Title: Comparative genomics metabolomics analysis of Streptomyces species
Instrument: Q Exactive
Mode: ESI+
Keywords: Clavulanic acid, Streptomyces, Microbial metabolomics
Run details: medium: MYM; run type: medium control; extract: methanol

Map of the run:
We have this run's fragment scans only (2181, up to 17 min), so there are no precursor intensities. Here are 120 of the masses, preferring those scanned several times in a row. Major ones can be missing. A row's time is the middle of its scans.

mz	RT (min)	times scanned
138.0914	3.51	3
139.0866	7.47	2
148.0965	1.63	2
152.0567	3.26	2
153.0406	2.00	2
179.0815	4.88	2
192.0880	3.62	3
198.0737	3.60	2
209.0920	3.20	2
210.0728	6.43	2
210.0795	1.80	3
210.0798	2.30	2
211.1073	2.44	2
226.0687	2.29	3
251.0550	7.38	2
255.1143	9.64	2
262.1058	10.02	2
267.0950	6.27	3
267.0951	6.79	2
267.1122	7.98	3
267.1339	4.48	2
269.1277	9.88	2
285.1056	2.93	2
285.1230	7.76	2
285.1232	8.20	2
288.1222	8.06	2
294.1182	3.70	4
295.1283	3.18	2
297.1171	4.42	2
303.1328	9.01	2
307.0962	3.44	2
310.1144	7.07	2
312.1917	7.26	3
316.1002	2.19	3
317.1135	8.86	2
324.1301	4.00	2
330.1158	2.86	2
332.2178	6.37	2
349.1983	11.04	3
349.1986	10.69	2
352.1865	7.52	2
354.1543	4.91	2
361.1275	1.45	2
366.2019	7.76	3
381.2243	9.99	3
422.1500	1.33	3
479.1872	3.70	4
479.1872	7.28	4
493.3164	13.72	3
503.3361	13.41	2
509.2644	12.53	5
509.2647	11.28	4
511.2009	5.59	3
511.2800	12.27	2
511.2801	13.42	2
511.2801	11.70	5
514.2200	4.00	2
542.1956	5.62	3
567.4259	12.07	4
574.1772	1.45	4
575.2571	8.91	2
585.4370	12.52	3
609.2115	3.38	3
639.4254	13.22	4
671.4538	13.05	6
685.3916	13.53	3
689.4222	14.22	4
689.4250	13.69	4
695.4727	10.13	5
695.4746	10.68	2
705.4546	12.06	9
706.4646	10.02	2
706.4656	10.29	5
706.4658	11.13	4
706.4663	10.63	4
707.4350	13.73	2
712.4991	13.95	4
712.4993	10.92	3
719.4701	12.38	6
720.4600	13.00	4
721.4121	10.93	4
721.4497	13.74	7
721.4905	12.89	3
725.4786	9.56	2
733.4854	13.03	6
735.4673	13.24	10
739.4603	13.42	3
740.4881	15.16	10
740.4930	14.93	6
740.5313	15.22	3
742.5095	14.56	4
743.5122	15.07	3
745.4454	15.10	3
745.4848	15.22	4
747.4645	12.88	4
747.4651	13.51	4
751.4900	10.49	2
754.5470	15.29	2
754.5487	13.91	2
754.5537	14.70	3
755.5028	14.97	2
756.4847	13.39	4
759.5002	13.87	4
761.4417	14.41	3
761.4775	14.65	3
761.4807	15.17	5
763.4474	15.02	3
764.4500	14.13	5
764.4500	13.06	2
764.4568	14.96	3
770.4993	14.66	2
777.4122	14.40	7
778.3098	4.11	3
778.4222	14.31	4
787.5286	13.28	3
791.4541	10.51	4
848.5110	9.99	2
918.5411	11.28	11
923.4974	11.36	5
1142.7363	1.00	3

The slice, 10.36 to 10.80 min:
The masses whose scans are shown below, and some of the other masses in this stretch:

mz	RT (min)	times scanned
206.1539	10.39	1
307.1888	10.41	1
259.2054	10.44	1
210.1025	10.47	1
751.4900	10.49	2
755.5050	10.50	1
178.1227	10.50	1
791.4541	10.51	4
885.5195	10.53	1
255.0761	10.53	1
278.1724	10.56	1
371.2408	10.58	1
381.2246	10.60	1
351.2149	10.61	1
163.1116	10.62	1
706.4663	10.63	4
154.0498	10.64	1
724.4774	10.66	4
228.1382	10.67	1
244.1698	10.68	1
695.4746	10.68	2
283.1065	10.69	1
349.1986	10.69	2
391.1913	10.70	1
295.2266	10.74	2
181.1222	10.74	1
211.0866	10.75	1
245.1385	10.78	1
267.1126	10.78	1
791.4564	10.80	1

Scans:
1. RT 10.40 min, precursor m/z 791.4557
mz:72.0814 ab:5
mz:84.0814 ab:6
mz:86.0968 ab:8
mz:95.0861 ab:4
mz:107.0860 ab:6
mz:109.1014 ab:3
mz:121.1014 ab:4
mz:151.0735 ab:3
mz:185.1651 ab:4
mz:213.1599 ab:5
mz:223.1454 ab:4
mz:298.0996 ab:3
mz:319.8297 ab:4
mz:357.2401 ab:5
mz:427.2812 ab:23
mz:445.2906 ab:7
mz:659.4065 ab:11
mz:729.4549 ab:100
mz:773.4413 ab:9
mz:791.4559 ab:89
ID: Small ions: 107.0860 C8H11+, 86.0968 C5H12N+, 84.0814 C5H10N+. No formula scored well. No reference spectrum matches.

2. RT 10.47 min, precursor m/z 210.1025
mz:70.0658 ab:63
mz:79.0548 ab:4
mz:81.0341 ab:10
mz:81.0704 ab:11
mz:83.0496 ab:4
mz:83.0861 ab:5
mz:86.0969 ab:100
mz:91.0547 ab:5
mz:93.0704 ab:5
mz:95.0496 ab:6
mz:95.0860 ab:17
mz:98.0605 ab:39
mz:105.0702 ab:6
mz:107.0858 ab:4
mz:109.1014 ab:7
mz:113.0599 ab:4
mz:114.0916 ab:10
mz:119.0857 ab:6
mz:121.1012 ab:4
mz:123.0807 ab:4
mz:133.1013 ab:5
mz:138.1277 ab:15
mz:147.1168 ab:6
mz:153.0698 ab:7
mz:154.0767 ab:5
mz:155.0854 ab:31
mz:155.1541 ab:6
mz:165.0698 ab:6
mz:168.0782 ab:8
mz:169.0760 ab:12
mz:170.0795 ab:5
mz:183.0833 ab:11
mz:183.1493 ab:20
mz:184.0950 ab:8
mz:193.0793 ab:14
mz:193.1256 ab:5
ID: Small ions: 155.0854 C12H11+, 147.1168 C11H15+, 133.1013 C10H13+, 114.0916 C6H12NO+, 91.0547 C7H7+, 86.0969 C5H12N+, 81.0704 C6H9+. No formula scored well. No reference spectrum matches.

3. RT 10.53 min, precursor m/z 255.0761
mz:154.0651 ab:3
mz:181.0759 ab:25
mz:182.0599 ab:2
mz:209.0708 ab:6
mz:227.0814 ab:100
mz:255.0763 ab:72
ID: Likely formula C14H10N2O3 ([M+H]+, ion C14H11N2O3+).
Annotated peaks:
- m/z 181.0759 C12H9N2+ (C2H2O3 lost)
- m/z 209.0708 C13H9N2O+ (CH2O2 lost)
- m/z 227.0814 C13H11N2O2+ (CO lost)
- m/z 255.0763 precursor
Chance of each structure for C14H10N2O3 [M+H]+:
- 0.15 9H-Pyrido(3,4-b)indole-3-carboxylic acid, 1-acetyl-, CC(=O)c1nc(C(=O)O)cc2c1[nH]c1ccccc12
- 0.05 O=C(O)c1cc2c([nH]c3ccccc32)c(C=CO)n1 (in silico)
- 0.03 5-methyl-4-oxo-1H-1,10-phenanthroline-2-carboxylic acid, Cc1cc2cccnc2c2[nH]c(C(=O)O)cc(=O)c12
- 0.77 other

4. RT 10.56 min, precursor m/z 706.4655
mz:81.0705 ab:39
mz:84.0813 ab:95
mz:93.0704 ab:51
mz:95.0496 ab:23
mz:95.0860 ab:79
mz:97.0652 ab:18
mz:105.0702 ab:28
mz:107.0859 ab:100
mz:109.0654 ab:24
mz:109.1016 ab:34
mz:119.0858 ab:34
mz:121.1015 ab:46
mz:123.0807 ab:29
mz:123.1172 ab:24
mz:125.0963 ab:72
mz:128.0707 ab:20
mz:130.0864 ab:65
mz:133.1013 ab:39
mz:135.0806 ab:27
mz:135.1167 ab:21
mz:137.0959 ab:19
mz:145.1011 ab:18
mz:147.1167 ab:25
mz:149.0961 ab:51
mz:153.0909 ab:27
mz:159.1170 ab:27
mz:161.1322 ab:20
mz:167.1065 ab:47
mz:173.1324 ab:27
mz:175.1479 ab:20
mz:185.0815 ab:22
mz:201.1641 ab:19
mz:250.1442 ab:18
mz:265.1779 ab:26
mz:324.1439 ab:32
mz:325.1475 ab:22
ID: Candidate ion formulas, none certain: C36H69NO10P+ 0.71. If C36H69NO10P+: assigned ions: 324.1439 C16H22NO6+, 250.1442 C14H20NO3+, 201.1641 C15H21+, 185.0815 C9H13O4+, 175.1479 C13H19+, 173.1324 C13H17+, 167.1065 C10H15O2+, 161.1322 C12H17+, 159.1170 C12H15+, 153.0909 C9H13O2+, 149.0961 C10H13O+, 147.1167 C11H15+, 145.1011 C11H13+, 137.0959 C9H13O+, 135.1167 C10H15+, 135.0806 C9H11O+, 133.1013 C10H13+, 130.0864 C6H12NO2+, 128.0707 C6H10NO2+, 125.0963 C8H13O+, 123.1172 C9H15+, 123.0807 C8H11O+, 121.1015 C9H13+, 119.0858 C9H11+, 109.1016 C8H13+, 109.0654 C7H9O+, 107.0859 C8H11+, 105.0702 C8H9+, 97.0652 C6H9O+, 95.0860 C7H11+, 95.0496 C6H7O+, 93.0704 C7H9+, 84.0813 C5H10N+, 81.0705 C6H9+. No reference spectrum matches.

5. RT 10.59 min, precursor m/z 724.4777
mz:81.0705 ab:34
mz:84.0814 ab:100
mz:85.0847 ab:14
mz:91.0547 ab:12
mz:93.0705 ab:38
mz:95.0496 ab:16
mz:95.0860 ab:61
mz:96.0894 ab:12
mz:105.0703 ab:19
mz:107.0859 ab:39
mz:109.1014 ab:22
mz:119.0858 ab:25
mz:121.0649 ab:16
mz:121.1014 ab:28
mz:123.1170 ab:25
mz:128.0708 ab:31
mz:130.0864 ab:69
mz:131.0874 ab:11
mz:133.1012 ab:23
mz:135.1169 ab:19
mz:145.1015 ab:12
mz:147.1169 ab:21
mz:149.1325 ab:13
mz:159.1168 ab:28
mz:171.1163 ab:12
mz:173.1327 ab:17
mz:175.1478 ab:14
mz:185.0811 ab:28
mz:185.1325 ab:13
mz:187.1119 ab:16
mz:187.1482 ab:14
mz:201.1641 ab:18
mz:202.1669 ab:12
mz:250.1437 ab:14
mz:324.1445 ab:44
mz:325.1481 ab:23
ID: Candidate ion formulas, none certain: C43H66NO8+ 0.69. The first would be C43H65NO8 as [M+H]+. If C43H66NO8+: assigned ions: 324.1445 C16H22NO6+, 250.1437 C14H20NO3+, 201.1641 C15H21+, 187.1482 C14H19+, 187.1119 C13H15O+, 185.1325 C14H17+, 185.0811 C9H13O4+, 175.1478 C13H19+, 173.1327 C13H17+, 171.1163 C13H15+, 159.1168 C12H15+, 149.1325 C11H17+, 147.1169 C11H15+, 145.1015 C11H13+, 135.1169 C10H15+, 133.1012 C10H13+, 130.0864 C6H12NO2+, 128.0708 C6H10NO2+, 123.1170 C9H15+, 121.1014 C9H13+, 121.0649 C8H9O+, 119.0858 C9H11+, 109.1014 C8H13+, 107.0859 C8H11+, 105.0703 C8H9+, 95.0860 C7H11+, 95.0496 C6H7O+, 93.0705 C7H9+, 91.0547 C7H7+, 84.0814 C5H10N+, 81.0705 C6H9+. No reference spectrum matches.

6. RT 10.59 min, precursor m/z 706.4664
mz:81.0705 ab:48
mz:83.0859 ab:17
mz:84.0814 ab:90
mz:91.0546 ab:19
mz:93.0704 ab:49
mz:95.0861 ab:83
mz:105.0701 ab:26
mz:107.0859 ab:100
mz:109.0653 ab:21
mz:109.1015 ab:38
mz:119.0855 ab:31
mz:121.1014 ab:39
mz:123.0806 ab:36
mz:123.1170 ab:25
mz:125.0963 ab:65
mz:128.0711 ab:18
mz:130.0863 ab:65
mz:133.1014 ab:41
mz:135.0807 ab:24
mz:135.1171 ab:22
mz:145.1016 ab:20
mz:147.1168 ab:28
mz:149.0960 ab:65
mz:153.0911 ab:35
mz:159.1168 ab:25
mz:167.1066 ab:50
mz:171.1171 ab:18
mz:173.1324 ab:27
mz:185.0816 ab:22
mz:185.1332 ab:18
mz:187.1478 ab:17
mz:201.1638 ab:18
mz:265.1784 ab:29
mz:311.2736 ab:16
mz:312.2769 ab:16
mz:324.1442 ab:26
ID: Small ions: 173.1324 C13H17+, 171.1171 C13H15+, 159.1168 C12H15+, 149.0960 C10H13O+, 147.1168 C11H15+, 145.1016 C11H13+, 135.1171 C10H15+, 135.0807 C9H11O+, 133.1014 C10H13+, 130.0863 C6H12NO2+, 128.0711 C6H10NO2+, 125.0963 C8H13O+, 123.1170 C9H15+, 123.0806 C8H11O+, 121.1014 C9H13+, 119.0855 C9H11+, 109.1015 C8H13+, 109.0653 C7H9O+, 107.0859 C8H11+, 105.0701 C8H9+, 95.0861 C7H11+, 93.0704 C7H9+, 91.0546 C7H7+, 84.0814 C5H10N+, 83.0859 C6H11+, 81.0705 C6H9+. Candidate ion formulas, none certain: C43H64NO7+ 0.16. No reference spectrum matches.

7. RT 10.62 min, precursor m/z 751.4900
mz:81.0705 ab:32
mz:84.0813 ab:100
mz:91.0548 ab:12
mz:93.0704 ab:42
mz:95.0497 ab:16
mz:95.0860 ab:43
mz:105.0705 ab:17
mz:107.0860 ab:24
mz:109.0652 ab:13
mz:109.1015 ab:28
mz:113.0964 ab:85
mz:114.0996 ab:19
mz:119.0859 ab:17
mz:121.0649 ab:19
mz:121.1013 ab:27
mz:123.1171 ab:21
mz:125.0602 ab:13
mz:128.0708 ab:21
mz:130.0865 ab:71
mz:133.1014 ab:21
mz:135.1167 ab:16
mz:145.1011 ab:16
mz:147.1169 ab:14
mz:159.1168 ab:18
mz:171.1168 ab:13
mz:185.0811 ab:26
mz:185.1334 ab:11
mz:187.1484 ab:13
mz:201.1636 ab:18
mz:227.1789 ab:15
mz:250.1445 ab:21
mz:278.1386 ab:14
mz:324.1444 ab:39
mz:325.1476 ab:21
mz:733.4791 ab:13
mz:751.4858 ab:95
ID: Small ions: 171.1168 C13H15+, 159.1168 C12H15+, 147.1169 C11H15+, 145.1011 C11H13+, 135.1167 C10H15+, 133.1014 C10H13+, 130.0865 C6H12NO2+, 128.0708 C6H10NO2+, 125.0602 C7H9O2+, 123.1171 C9H15+, 121.1013 C9H13+, 121.0649 C8H9O+, 119.0859 C9H11+, 113.0964 C7H13O+, 109.1015 C8H13+, 109.0652 C7H9O+, 107.0860 C8H11+, 105.0705 C8H9+, 95.0860 C7H11+, 95.0497 C6H7O+, 93.0704 C7H9+, 91.0548 C7H7+, 84.0813 C5H10N+, 81.0705 C6H9+. Candidate ion formulas, none certain: C44H67N2O8+ 0.19. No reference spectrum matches.

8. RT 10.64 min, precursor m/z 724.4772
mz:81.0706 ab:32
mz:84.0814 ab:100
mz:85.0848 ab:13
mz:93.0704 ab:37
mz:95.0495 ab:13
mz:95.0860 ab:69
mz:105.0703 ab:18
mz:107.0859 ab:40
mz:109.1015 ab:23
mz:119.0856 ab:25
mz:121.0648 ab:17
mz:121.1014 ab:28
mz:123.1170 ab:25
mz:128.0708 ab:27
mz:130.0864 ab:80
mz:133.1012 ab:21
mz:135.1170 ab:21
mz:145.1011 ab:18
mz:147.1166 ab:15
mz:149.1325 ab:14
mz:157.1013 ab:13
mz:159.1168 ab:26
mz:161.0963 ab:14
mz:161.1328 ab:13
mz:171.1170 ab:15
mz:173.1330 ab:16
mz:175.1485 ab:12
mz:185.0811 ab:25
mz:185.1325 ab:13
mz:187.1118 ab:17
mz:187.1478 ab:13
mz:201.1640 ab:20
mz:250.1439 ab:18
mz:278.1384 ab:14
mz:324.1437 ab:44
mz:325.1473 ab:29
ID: Small ions: 173.1330 C13H17+, 171.1170 C13H15+, 161.1328 C12H17+, 159.1168 C12H15+, 157.1013 C12H13+, 149.1325 C11H17+, 147.1166 C11H15+, 145.1011 C11H13+, 135.1170 C10H15+, 133.1012 C10H13+, 130.0864 C6H12NO2+, 128.0708 C6H10NO2+, 123.1170 C9H15+, 121.1014 C9H13+, 121.0648 C8H9O+, 119.0856 C9H11+, 109.1015 C8H13+, 107.0859 C8H11+, 105.0703 C8H9+, 95.0860 C7H11+, 95.0495 C6H7O+, 93.0704 C7H9+, 84.0814 C5H10N+. Candidate ion formulas, none certain: C43H66NO8+ 0.30. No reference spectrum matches.

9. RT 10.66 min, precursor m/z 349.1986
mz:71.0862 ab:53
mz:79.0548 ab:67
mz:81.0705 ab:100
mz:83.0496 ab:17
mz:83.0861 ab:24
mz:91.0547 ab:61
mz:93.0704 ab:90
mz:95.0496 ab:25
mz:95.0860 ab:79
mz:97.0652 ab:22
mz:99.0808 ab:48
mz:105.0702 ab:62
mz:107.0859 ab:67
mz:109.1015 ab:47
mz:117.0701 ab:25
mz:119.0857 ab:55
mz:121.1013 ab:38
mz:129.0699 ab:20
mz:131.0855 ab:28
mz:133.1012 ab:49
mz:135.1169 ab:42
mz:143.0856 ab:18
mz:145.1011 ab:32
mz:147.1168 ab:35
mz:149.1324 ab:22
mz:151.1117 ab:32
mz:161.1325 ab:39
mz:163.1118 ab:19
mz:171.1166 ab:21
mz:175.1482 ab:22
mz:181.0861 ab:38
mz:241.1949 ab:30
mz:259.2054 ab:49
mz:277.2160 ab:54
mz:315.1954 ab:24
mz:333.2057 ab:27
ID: Likely formula C18H30O5 ([M+Na]+, ion C18H30NaO5+). This scan alone may not settle the call.
Annotated peaks:
- m/z 71.0862 C5H11+
- m/z 79.0548 C6H7+
- m/z 81.0705 C6H9+
- m/z 83.0496 C5H7O+
- m/z 83.0861 C6H11+
- m/z 91.0547 C7H7+
- m/z 93.0704 C7H9+
- m/z 95.0496 C6H7O+
- m/z 95.0860 C7H11+
- m/z 97.0652 C6H9O+
- m/z 99.0808 C6H11O+
- m/z 105.0702 C8H9+
- m/z 107.0859 C8H11+
- m/z 109.1015 C8H13+
- m/z 117.0701 C9H9+
- m/z 119.0857 C9H11+
- m/z 121.1013 C9H13+
- m/z 129.0699 C10H9+
- m/z 131.0855 C10H11+
- m/z 133.1012 C10H13+
- m/z 135.1169 C10H15+
- m/z 143.0856 C11H11+
- m/z 145.1011 C11H13+
- m/z 147.1168 C11H15+
- m/z 149.1324 C11H17+
- m/z 151.1117 C10H15O+
- m/z 161.1325 C12H17+
- m/z 163.1118 C11H15O+
- m/z 171.1166 C13H15+
- m/z 175.1482 C13H19+
- m/z 181.0861 C10H13O3+

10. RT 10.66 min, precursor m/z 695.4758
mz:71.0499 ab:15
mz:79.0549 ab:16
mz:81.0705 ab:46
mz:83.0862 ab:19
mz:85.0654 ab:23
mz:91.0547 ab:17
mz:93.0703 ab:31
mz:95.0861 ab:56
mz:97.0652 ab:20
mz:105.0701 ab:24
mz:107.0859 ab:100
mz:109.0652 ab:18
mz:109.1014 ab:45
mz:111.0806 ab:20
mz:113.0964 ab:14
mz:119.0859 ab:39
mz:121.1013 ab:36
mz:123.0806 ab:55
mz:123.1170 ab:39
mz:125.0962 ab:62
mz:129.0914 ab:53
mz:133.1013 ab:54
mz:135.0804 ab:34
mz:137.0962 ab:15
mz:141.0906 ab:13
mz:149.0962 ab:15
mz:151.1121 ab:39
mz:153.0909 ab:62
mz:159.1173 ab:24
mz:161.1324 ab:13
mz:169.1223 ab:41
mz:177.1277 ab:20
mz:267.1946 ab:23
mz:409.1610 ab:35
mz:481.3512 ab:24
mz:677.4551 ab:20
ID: Ion formula probably C39H67O10+.
Annotated peaks:
- m/z 71.0499 C4H7O+
- m/z 79.0549 C6H7+
- m/z 81.0705 C6H9+
- m/z 83.0862 C6H11+
- m/z 85.0654 C5H9O+
- m/z 91.0547 C7H7+
- m/z 93.0703 C7H9+
- m/z 95.0861 C7H11+
- m/z 97.0652 C6H9O+
- m/z 105.0701 C8H9+
- m/z 107.0859 C8H11+
- m/z 109.0652 C7H9O+
- m/z 109.1014 C8H13+
- m/z 111.0806 C7H11O+
- m/z 113.0964 C7H13O+
- m/z 119.0859 C9H11+
- m/z 121.1013 C9H13+
- m/z 123.0806 C8H11O+
- m/z 123.1170 C9H15+
- m/z 125.0962 C8H13O+
- m/z 129.0914 C7H13O2+
- m/z 133.1013 C10H13+
- m/z 135.0804 C9H11O+
- m/z 137.0962 C9H13O+
- m/z 141.0906 C8H13O2+
- m/z 149.0962 C10H13O+
- m/z 151.1121 C10H15O+
- m/z 153.0909 C9H13O2+
- m/z 159.1173 C12H15+
- m/z 161.1324 C12H17+
- m/z 169.1223 C10H17O2+
- m/z 177.1277 C12H17O+
Chance of each structure for C39H66O10 [M+H]+:
- 0.06 CC1CC(C)C(O)(CO)OC1C1CC(C)C(C2(C)CCC(C3(C)CC(C)C4(OC(CC5CCC(C)C(C(C)C(=O)O)O5)CCC4C)O3)O2)O1
- 0.05 COC1CC(CC2CCC(C)C(C(C)C(=O)O)O2)OC2(OC(C)(C3CCC(C)(C4OC(C5OC(O)C(C)CC5C)CC4C)O3)CC2C)C1C
- 0.04 CC(=CC(C)C(=O)O)CCC(O)CC1CC(O)C(C)C2(O1)OC(C)(C1CCC(C)(C3OC(C4OC(CO)C(C)CC4C)CC3C)O1)CC2C
- 0.85 other

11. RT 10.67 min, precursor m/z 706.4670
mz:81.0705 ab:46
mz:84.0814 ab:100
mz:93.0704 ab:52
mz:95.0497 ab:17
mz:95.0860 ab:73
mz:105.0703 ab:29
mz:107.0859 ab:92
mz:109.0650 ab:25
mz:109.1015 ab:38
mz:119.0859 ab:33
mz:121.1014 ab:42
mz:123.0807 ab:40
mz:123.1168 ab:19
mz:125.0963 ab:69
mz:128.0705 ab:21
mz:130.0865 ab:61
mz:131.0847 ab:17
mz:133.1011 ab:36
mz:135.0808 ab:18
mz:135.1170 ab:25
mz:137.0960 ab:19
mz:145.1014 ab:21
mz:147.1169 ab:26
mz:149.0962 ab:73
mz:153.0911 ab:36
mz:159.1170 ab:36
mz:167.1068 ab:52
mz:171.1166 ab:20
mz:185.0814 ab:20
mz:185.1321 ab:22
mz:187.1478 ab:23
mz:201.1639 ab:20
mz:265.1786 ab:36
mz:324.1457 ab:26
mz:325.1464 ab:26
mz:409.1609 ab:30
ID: Candidate ion formulas, none certain: C43H64NO7+ 0.61. The first would be C43H63NO7 as [M+H]+. If C43H64NO7+: fragments: 324.1457 C16H22NO6+, 201.1639 C15H21+, 187.1478 C14H19+, 185.1321 C14H17+, 185.0814 C9H13O4+, 171.1166 C13H15+, 167.1068 C10H15O2+, 159.1170 C12H15+, 153.0911 C9H13O2+, 149.0962 C10H13O+, 147.1169 C11H15+, 145.1014 C11H13+, 137.0960 C9H13O+, 135.1170 C10H15+, 135.0808 C9H11O+, 133.1011 C10H13+, 130.0865 C6H12NO2+, 128.0705 C6H10NO2+, 125.0963 C8H13O+, 123.1168 C9H15+, 123.0807 C8H11O+, 121.1014 C9H13+, 119.0859 C9H11+, 109.1015 C8H13+, 109.0650 C7H9O+, 107.0859 C8H11+, 105.0703 C8H9+, 95.0860 C7H11+, 95.0497 C6H7O+, 93.0704 C7H9+, 84.0814 C5H10N+, 81.0705 C6H9+. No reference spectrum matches.

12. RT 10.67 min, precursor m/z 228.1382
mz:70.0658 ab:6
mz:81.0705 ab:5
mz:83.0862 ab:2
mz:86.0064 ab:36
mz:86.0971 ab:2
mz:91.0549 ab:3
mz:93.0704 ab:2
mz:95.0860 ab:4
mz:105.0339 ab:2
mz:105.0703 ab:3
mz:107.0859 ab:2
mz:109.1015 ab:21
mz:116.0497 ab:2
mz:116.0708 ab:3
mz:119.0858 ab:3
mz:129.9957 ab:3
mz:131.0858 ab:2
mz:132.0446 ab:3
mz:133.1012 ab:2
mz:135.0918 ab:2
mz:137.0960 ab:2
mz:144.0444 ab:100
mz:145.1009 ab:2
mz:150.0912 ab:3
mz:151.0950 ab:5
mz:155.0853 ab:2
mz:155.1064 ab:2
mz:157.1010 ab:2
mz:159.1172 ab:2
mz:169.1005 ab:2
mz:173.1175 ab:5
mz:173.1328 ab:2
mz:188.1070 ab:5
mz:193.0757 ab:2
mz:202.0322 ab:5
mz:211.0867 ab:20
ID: The ion is C15H18NO+.
Annotated peaks:
- m/z 70.0658 C4H8N+
- m/z 81.0705 C6H9+
- m/z 95.0860 C7H11+
- m/z 109.1015 C8H13+
- m/z 144.0444 C9H6NO+ (C6H12 lost)
- m/z 188.1070 C12H14NO+ (C3H4 lost)

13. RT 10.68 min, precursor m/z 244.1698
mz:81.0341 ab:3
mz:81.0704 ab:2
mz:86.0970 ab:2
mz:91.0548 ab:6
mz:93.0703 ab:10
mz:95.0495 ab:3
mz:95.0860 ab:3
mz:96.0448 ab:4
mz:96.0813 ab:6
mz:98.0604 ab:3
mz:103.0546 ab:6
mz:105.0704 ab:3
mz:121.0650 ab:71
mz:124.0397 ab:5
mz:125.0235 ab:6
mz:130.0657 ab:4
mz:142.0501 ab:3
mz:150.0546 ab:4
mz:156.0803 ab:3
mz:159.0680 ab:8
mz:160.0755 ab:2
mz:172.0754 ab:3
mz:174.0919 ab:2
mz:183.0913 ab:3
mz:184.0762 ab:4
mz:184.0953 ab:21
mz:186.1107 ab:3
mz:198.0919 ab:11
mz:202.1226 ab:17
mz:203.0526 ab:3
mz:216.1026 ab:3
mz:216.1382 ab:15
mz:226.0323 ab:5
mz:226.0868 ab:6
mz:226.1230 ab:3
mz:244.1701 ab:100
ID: The ion is C16H22NO+.
Annotated peaks:
- m/z 81.0341 C5H5O+
- m/z 91.0548 C7H7+
- m/z 93.0703 C7H9+
- m/z 95.0495 C6H7O+
- m/z 96.0448 C5H6NO+
- m/z 96.0813 C6H10N+
- m/z 103.0546 C8H7+
- m/z 105.0704 C8H9+
- m/z 121.0650 C8H9O+
- m/z 130.0657 C9H8N+
- m/z 156.0803 C11H10N+ (C5H12O lost)
- m/z 159.0680 C10H9NO+•
- m/z 202.1226 C13H16NO+ (C3H6 lost)
- m/z 216.1382 C14H18NO+ (C2H4 lost)
- m/z 244.1701 precursor

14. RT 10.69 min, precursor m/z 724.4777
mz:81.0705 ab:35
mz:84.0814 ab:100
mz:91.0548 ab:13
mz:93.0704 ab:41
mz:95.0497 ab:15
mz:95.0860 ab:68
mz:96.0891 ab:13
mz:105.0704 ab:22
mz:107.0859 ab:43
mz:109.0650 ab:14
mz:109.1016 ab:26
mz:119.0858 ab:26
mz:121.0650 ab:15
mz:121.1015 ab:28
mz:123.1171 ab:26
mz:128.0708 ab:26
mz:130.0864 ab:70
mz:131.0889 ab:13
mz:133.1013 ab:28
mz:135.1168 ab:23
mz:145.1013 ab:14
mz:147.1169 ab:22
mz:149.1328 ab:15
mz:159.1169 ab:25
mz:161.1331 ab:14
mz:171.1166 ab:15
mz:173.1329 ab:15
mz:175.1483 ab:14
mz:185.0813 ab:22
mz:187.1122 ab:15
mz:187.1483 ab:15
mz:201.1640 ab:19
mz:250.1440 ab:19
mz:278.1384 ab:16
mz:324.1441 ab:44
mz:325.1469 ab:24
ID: Candidate ion formulas, none certain: C43H66NO8+ 0.65. The first would be C43H65NO8 as [M+H]+. If C43H66NO8+: assigned ions: 324.1441 C16H22NO6+, 278.1384 C15H20NO4+, 250.1440 C14H20NO3+, 201.1640 C15H21+, 187.1483 C14H19+, 187.1122 C13H15O+, 185.0813 C9H13O4+, 175.1483 C13H19+, 173.1329 C13H17+, 171.1166 C13H15+, 161.1331 C12H17+, 159.1169 C12H15+, 149.1328 C11H17+, 147.1169 C11H15+, 145.1013 C11H13+, 135.1168 C10H15+, 133.1013 C10H13+, 130.0864 C6H12NO2+, 128.0708 C6H10NO2+, 123.1171 C9H15+, 121.1015 C9H13+, 121.0650 C8H9O+, 119.0858 C9H11+, 109.1016 C8H13+, 109.0650 C7H9O+, 107.0859 C8H11+, 105.0704 C8H9+, 95.0860 C7H11+, 95.0497 C6H7O+, 93.0704 C7H9+, 91.0548 C7H7+, 84.0814 C5H10N+, 81.0705 C6H9+. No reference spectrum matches.

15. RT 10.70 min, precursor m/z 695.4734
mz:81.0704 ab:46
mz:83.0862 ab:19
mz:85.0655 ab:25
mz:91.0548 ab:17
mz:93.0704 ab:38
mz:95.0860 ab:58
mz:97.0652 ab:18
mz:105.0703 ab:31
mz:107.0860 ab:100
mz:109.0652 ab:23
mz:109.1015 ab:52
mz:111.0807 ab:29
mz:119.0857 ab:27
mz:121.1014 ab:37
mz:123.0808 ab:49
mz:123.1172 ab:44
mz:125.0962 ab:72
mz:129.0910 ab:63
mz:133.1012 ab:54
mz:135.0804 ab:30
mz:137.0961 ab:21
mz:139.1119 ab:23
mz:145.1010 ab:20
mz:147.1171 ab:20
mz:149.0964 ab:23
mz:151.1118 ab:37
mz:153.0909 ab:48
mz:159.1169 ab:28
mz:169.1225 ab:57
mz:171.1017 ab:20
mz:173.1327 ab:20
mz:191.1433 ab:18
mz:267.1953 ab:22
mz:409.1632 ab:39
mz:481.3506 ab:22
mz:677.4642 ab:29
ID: Ion formula probably C39H67O10+.
Annotated peaks:
- m/z 81.0704 C6H9+
- m/z 83.0862 C6H11+
- m/z 85.0655 C5H9O+
- m/z 91.0548 C7H7+
- m/z 93.0704 C7H9+
- m/z 95.0860 C7H11+
- m/z 97.0652 C6H9O+
- m/z 105.0703 C8H9+
- m/z 107.0860 C8H11+
- m/z 109.0652 C7H9O+
- m/z 109.1015 C8H13+
- m/z 111.0807 C7H11O+
- m/z 119.0857 C9H11+
- m/z 121.1014 C9H13+
- m/z 123.0808 C8H11O+
- m/z 123.1172 C9H15+
- m/z 125.0962 C8H13O+
- m/z 129.0910 C7H13O2+
- m/z 133.1012 C10H13+
- m/z 135.0804 C9H11O+
- m/z 137.0961 C9H13O+
- m/z 139.1119 C9H15O+
- m/z 145.1010 C11H13+
- m/z 147.1171 C11H15+
- m/z 149.0964 C10H13O+
- m/z 151.1118 C10H15O+
- m/z 153.0909 C9H13O2+
- m/z 159.1169 C12H15+
- m/z 169.1225 C10H17O2+
- m/z 171.1017 C9H15O3+
- m/z 173.1327 C13H17+
- m/z 191.1433 C13H19O+
- m/z 267.1953 C16H27O3+
- m/z 677.4642 C39H65O9+ (H2O lost)
Chance of each structure for C39H66O10 [M+H]+:
- 0.06 CC1CC(C)C(O)(CO)OC1C1CC(C)C(C2(C)CCC(C3(C)CC(C)C4(OC(CC5CCC(C)C(C(C)C(=O)O)O5)CCC4C)O3)O2)O1
- 0.05 COC1CC(CC2CCC(C)C(C(C)C(=O)O)O2)OC2(OC(C)(C3CCC(C)(C4OC(C5OC(O)C(C)CC5C)CC4C)O3)CC2C)C1C
- 0.04 CC(=CC(C)C(=O)O)CCC(O)CC1CC(O)C(C)C2(O1)OC(C)(C1CCC(C)(C3OC(C4OC(CO)C(C)CC4C)CC3C)O1)CC2C
- 0.85 other

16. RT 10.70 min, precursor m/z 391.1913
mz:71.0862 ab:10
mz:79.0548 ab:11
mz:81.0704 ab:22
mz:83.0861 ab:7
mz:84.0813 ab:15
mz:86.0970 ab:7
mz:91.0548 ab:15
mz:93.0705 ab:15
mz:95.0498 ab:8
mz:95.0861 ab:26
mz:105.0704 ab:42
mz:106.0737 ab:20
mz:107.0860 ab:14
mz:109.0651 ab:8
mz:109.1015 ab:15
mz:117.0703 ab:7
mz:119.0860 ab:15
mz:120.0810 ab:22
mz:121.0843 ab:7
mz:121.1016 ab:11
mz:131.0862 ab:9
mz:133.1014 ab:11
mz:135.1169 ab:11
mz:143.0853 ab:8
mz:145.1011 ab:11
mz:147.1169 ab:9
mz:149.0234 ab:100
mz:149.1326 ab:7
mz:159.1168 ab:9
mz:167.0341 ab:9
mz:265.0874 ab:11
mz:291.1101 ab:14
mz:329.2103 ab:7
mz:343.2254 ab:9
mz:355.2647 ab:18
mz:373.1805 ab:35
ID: Losses from the precursor: H2O to 373.1805. Small ions: 159.1168 C12H15+, 149.1326 C11H17+, 147.1169 C11H15+, 145.1011 C11H13+, 143.0853 C11H11+, 135.1169 C10H15+, 133.1014 C10H13+, 131.0862 C10H11+, 121.1016 C9H13+, 120.0810 C8H10N+, 119.0860 C9H11+, 117.0703 C9H9+, 109.1015 C8H13+, 109.0651 C7H9O+, 107.0860 C8H11+, 105.0704 C8H9+, 95.0861 C7H11+, 95.0498 C6H7O+, 93.0705 C7H9+, 91.0548 C7H7+, 86.0970 C5H12N+, 84.0813 C5H10N+, 83.0861 C6H11+, 81.0704 C6H9+, 79.0548 C6H7+. No formula scored well. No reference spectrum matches.

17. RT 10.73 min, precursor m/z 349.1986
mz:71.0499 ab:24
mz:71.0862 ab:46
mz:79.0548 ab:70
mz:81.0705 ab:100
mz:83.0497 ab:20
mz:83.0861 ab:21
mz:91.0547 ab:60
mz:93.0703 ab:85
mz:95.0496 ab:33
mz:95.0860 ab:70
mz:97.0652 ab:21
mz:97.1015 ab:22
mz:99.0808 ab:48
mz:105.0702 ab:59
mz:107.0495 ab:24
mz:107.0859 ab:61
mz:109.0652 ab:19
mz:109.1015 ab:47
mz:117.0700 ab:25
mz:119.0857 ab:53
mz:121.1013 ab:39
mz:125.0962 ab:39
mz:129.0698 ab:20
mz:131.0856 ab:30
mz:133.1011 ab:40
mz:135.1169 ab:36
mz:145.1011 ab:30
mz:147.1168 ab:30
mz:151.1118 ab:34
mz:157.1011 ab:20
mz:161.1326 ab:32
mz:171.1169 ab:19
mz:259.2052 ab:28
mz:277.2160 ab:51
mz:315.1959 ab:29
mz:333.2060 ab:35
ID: Likely formula C18H30O5 ([M+Na]+, ion C18H30NaO5+). This scan alone may not settle the call.
Annotated peaks:
- m/z 71.0499 C4H7O+
- m/z 71.0862 C5H11+
- m/z 79.0548 C6H7+
- m/z 81.0705 C6H9+
- m/z 83.0497 C5H7O+
- m/z 83.0861 C6H11+
- m/z 91.0547 C7H7+
- m/z 93.0703 C7H9+
- m/z 95.0496 C6H7O+
- m/z 95.0860 C7H11+
- m/z 97.0652 C6H9O+
- m/z 97.1015 C7H13+
- m/z 99.0808 C6H11O+
- m/z 105.0702 C8H9+
- m/z 107.0495 C7H7O+
- m/z 107.0859 C8H11+
- m/z 109.0652 C7H9O+
- m/z 109.1015 C8H13+
- m/z 117.0700 C9H9+
- m/z 119.0857 C9H11+
- m/z 121.1013 C9H13+
- m/z 125.0962 C8H13O+
- m/z 129.0698 C10H9+
- m/z 131.0856 C10H11+
- m/z 133.1011 C10H13+
- m/z 135.1169 C10H15+
- m/z 145.1011 C11H13+
- m/z 147.1168 C11H15+
- m/z 151.1118 C10H15O+
- m/z 157.1011 C12H13+
- m/z 161.1326 C12H17+
- m/z 171.1169 C13H15+

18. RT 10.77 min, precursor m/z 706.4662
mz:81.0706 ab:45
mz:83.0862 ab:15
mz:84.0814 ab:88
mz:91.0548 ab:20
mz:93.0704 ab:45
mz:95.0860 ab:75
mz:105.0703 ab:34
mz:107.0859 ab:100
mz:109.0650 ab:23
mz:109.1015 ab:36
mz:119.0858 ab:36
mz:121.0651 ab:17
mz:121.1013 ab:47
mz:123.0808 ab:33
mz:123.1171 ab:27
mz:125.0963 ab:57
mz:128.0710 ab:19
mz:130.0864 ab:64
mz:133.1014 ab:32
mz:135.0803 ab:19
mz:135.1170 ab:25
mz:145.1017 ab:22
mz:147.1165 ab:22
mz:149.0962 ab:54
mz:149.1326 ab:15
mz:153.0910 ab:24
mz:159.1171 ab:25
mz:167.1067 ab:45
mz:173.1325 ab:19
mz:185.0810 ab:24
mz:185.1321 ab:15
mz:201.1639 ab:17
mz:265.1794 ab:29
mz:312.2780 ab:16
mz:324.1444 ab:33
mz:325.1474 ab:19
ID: Small ions: 173.1325 C13H17+, 159.1171 C12H15+, 149.1326 C11H17+, 149.0962 C10H13O+, 145.1017 C11H13+, 135.1170 C10H15+, 135.0803 C9H11O+, 133.1014 C10H13+, 130.0864 C6H12NO2+, 128.0710 C6H10NO2+, 125.0963 C8H13O+, 123.1171 C9H15+, 123.0808 C8H11O+, 121.1013 C9H13+, 121.0651 C8H9O+, 119.0858 C9H11+, 109.1015 C8H13+, 109.0650 C7H9O+, 107.0859 C8H11+, 105.0703 C8H9+, 95.0860 C7H11+, 93.0704 C7H9+, 91.0548 C7H7+, 84.0814 C5H10N+, 83.0862 C6H11+. Candidate ion formulas, none certain: C36H69NO10P+ 0.46; C43H64NO7+ 0.10. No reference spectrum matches.

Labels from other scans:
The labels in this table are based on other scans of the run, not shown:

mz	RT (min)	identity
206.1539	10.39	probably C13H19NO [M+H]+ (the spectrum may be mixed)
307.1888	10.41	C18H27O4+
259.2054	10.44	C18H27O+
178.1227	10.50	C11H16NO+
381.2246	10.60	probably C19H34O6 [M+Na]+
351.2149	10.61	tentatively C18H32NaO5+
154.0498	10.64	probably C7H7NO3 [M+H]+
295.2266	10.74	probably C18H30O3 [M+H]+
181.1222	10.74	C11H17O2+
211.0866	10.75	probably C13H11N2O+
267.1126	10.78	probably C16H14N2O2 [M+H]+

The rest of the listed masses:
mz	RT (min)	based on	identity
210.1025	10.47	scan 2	unassigned
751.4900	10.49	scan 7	unassigned
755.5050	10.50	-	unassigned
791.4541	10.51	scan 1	unassigned
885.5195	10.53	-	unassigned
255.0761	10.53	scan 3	probably C14H10N2O3 [M+H]+
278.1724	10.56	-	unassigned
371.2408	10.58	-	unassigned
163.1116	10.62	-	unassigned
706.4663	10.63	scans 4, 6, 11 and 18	unassigned
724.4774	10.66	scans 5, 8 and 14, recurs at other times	unassigned (perhaps background, or a peak's tail)
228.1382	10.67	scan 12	C15H18NO+
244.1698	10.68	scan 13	C16H22NO+
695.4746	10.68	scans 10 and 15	tentatively C39H67O10+
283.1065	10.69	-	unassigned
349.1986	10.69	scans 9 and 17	probably C18H30O5 [M+Na]+
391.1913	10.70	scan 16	unassigned
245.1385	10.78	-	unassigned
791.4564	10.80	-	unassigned